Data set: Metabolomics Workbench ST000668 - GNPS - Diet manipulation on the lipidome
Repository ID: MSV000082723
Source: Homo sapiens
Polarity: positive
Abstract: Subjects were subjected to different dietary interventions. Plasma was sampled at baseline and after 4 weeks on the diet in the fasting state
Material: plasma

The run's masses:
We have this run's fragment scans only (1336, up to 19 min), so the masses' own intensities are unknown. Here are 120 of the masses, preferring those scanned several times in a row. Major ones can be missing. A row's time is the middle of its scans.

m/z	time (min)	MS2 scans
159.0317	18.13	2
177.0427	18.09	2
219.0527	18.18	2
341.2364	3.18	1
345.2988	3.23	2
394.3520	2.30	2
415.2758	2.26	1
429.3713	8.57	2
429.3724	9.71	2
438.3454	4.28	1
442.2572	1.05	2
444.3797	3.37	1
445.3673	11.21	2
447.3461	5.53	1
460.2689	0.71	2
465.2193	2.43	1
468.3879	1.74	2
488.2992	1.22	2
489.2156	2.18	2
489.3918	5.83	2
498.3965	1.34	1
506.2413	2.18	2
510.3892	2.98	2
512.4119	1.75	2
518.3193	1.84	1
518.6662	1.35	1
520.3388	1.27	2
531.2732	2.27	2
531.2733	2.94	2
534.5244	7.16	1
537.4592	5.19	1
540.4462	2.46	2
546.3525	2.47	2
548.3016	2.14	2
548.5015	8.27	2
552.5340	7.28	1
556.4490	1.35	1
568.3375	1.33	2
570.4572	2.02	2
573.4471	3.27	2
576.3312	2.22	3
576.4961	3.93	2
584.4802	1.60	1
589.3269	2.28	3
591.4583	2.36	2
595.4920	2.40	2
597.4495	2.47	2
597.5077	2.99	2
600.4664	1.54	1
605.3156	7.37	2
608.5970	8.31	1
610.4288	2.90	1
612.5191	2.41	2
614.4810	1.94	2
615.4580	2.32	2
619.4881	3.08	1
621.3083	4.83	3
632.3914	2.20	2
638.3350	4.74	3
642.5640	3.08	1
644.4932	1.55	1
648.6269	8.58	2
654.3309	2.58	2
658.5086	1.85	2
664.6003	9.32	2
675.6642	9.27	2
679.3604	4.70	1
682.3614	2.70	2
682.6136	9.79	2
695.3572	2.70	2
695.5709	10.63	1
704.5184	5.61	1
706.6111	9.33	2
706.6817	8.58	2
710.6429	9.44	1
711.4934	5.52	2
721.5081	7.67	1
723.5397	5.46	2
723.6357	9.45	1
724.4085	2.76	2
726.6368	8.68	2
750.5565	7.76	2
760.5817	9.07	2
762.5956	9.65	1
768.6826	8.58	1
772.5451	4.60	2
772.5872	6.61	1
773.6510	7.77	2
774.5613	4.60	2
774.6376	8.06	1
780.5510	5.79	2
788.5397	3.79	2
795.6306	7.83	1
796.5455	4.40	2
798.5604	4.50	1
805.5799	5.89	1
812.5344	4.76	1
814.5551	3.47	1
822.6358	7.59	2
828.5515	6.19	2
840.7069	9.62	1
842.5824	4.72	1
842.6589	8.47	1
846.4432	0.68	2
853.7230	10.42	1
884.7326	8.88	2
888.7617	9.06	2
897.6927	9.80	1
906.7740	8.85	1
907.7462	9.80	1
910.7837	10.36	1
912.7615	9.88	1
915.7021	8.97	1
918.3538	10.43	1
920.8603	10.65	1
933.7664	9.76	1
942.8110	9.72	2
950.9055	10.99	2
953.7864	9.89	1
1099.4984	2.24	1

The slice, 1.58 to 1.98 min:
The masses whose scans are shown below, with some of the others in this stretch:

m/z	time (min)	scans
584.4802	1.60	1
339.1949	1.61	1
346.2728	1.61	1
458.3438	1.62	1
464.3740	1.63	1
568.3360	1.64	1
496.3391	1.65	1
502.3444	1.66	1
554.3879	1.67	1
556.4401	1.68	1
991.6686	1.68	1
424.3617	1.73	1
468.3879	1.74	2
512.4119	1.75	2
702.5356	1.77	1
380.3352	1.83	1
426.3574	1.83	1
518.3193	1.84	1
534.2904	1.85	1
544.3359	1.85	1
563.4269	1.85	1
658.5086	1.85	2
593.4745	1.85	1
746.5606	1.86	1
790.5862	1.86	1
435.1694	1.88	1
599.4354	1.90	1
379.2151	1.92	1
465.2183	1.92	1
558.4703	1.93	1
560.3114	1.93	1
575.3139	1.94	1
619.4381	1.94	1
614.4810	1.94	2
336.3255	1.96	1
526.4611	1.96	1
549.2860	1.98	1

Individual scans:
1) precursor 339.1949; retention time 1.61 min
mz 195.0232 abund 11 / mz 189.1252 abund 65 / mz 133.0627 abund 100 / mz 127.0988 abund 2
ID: Ion formula C22H27O3+; adduct and structure open. This scan alone may not settle the call. Some main peaks are unassigned, so the spectrum may be mixed.

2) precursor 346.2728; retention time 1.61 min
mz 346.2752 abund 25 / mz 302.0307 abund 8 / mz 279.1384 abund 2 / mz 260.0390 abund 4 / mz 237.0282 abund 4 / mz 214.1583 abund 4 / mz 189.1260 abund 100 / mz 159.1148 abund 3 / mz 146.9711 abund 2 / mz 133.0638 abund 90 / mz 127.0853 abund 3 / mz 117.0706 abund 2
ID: Tentative composition C22H36NO2+. This scan alone may not settle the call.

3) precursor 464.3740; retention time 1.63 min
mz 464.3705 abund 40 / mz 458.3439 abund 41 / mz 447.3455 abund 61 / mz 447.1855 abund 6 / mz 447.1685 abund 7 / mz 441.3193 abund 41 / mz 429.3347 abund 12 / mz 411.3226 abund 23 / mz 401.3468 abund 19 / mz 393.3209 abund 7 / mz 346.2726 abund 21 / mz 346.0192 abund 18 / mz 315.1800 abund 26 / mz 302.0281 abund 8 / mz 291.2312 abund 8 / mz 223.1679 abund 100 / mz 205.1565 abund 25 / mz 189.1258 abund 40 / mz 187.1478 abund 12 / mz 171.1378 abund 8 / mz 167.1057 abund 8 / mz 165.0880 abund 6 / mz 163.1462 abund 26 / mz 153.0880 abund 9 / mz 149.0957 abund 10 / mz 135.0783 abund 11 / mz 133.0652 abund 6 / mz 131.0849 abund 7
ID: Tentative composition C28H50NO4+. This scan alone may not settle the call.

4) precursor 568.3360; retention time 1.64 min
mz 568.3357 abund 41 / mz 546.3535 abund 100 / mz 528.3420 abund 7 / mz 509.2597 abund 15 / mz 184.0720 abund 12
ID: Ion formula C28H52NNaO7P+; adduct and structure open. Another ion of the same compound would help confirm this. Some main peaks are unassigned, so the spectrum may be mixed.

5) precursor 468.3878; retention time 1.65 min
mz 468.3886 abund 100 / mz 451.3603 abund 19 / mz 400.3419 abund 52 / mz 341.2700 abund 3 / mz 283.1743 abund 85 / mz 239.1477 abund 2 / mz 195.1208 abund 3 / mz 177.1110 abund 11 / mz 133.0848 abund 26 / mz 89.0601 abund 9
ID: Ion formula C24H54NO7+; adduct and structure open. Class: Organooxygen compounds.

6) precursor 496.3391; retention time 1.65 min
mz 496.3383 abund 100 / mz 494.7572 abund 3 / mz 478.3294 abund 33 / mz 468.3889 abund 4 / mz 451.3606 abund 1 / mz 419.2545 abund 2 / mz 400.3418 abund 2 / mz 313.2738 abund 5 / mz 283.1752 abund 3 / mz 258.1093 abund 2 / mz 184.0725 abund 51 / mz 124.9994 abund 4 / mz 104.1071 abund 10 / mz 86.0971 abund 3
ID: lysophosphatidylcholine; LPC 16:0; C24H50NO7P; [M+H]+.

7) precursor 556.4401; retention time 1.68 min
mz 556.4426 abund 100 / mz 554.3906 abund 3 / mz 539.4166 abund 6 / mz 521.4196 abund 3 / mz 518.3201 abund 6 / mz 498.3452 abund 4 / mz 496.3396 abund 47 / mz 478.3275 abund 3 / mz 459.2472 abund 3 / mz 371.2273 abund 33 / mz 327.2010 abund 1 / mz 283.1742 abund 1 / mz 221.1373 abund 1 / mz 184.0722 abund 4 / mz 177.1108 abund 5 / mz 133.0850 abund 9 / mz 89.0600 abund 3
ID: Ion formula C28H62NO9+; adduct and structure open. Class: Organooxygen compounds.

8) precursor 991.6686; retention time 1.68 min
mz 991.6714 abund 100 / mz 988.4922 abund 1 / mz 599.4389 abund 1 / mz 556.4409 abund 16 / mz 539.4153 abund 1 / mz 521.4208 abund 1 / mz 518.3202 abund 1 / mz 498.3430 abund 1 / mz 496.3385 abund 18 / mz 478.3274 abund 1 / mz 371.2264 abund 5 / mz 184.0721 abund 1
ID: Comes out with scan 6, and together they fit one molecule, C24H50NO7P, as [M+H]+ there and [2M+H]+ here. A weak lead: LPC 16:0, C24H50NO7P, [2M+H]+. Another ion of the same compound would help confirm this.

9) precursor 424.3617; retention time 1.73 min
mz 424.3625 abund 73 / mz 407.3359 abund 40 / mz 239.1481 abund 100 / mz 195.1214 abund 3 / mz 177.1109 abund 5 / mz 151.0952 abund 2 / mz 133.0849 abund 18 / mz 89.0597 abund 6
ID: [M+NH4]+ of C22H46O6; probably Laureth-5, CCCCCCCCCCCCOCCOCCOCCOCCOCCO or a near isomer. Class: Organooxygen compounds.

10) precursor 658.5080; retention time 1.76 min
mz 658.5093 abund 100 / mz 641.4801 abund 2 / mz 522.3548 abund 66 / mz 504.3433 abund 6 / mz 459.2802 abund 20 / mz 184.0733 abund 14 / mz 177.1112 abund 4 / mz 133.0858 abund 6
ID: Tentative composition C33H72NO11+.

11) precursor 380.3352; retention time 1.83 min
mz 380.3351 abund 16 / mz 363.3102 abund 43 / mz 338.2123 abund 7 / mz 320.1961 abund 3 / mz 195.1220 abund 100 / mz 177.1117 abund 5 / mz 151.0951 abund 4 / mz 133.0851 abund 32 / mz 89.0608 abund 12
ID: [M+NH4]+ of C20H42O5; probably 3,6,9,12-Tetraoxatetracosan-1-ol, CCCCCCCCCCCCOCCOCCOCCOCCO or a near isomer. Class: Organooxygen compounds.

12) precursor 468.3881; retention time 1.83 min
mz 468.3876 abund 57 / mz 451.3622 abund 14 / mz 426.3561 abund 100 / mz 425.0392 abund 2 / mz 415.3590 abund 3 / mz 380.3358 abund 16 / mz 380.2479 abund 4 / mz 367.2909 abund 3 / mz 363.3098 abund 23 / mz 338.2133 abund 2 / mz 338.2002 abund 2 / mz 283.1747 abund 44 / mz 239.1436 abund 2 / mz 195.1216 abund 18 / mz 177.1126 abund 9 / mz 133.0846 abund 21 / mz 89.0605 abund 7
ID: Ion C24H54NO7+, likely [M+NH4]+ of C24H50O7; structure open.

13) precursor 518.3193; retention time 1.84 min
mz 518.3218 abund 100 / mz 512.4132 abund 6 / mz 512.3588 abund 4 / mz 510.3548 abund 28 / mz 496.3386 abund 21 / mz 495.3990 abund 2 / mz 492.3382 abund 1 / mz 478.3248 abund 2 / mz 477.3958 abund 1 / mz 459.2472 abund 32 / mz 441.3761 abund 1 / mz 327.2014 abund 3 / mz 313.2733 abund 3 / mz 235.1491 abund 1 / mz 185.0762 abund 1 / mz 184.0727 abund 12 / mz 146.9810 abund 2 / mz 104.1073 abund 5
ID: A weak lead: LPC 16:0, C24H50NO7P, [M+Na]+.

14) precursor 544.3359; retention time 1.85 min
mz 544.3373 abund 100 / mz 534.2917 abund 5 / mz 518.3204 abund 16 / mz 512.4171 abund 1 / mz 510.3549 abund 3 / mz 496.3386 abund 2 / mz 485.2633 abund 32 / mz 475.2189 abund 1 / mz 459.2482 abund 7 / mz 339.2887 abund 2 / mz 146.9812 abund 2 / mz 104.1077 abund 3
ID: Ion C26H52NNaO7P+, likely [M+Na]+ of C26H52NO7P; structure open. Class: Glycerophospholipids.

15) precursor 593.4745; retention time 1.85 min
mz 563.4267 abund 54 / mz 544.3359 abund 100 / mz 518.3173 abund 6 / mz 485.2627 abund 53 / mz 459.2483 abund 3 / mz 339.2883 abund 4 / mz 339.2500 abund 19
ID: Tentative composition C36H65O6+. Some main peaks are unassigned, so the spectrum may be mixed.

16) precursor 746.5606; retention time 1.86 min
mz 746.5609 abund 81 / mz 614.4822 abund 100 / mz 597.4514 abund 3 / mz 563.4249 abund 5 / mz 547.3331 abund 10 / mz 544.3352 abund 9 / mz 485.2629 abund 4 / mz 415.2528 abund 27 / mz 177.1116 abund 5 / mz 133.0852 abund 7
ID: Tentative composition C37H80NO13+. This scan alone may not settle the call.

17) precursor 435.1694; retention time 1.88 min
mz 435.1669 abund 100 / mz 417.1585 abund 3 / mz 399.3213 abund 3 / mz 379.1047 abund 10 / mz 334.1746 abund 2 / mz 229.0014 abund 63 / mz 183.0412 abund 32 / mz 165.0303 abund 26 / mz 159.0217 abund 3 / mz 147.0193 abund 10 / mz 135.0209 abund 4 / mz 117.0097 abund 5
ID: Ion C19H33O7P2+, likely [M+H]+ of C19H32O7P2; structure open.
Structure candidates for C19H32O7P2 [M+H]+, most likely first: CC(C)(C)c1ccc(OP2OCC(CO)(COP(O)O)CO2)c(C(C)(C)C)c1 (in silico) 0.18 | something else 0.82

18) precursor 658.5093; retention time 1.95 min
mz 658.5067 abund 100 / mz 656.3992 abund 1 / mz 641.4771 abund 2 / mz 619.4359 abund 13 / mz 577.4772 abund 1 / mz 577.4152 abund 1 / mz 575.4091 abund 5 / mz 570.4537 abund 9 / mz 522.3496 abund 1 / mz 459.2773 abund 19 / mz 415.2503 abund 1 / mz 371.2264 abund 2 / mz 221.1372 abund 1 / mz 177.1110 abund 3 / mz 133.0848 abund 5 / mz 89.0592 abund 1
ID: Ion C33H72NO11+, likely [M+NH4]+ of C33H68O11; structure open.

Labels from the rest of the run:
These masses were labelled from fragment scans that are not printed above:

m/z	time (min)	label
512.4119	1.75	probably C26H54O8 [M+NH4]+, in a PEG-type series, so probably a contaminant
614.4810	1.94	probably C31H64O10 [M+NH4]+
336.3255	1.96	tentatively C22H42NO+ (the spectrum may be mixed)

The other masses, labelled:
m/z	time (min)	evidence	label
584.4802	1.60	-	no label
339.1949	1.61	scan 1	probably C22H27O3+ (the spectrum may be mixed)
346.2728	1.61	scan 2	tentatively C22H36NO2+
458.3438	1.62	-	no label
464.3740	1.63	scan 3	tentatively C28H50NO4+
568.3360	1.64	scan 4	probably C28H52NNaO7P+ (the spectrum may be mixed)
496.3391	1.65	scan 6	LPC 16:0, C24H50NO7P [M+H]+
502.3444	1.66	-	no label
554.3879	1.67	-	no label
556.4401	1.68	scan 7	C28H62NO9+, in a PEG-type series, so probably a contaminant
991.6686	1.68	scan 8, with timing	probably [2M+H]+ of the molecule that gives 496.3391 (LPC 16:0)
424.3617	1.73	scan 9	likely Laureth-5 or an isomer, C22H46O6 [M+NH4]+, usually a lab contaminant
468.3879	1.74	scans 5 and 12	probably C24H50O7 [M+NH4]+, in a PEG-type series, so probably a contaminant
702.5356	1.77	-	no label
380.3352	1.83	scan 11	likely 3,6,9,12-Tetraoxatetracosan-1-ol or an isomer, C20H42O5 [M+NH4]+, usually a lab contaminant
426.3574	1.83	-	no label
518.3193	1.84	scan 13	tentatively LPC 16:0, C24H50NO7P [M+Na]+
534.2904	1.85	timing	probably [M+K]+ of the molecule that gives 518.3193 (tentatively LPC 16:0)
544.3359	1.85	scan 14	probably C26H52NO7P [M+Na]+
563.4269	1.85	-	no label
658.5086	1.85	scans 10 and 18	probably C33H68O11 [M+NH4]+
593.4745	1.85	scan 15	tentatively C36H65O6+ (the spectrum may be mixed)
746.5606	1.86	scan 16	tentatively C37H80NO13+
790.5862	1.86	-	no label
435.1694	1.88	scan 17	probably C19H32O7P2 [M+H]+
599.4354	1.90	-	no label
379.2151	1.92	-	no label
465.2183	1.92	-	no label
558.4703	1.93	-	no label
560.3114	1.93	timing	probably [M+K]+ of the molecule that gives 544.3359 (C26H52NO7P)
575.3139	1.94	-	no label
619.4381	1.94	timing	probably [M+Na]+ of the molecule that gives 614.4810 (C31H64O10)
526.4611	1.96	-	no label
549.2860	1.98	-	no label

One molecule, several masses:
- At 1.65 min, 2 masses probably come from one molecule, LPC 16:0 (C24H50NO7P): 496.3391 [M+H]+ and 991.6686 [2M+H]+.
- At 1.84 min, 2 masses probably come from one molecule, tentatively LPC 16:0 (C24H50NO7P): 518.3193 [M+Na]+ and 534.2904 [M+K]+.
- At 1.85 min, 2 masses probably come from one molecule, C26H52NO7P: 544.3359 [M+Na]+ and 560.3114 [M+K]+.
- At 1.94 min, 2 masses probably come from one molecule, C31H64O10: 614.4810 [M+NH4]+ and 619.4381 [M+Na]+.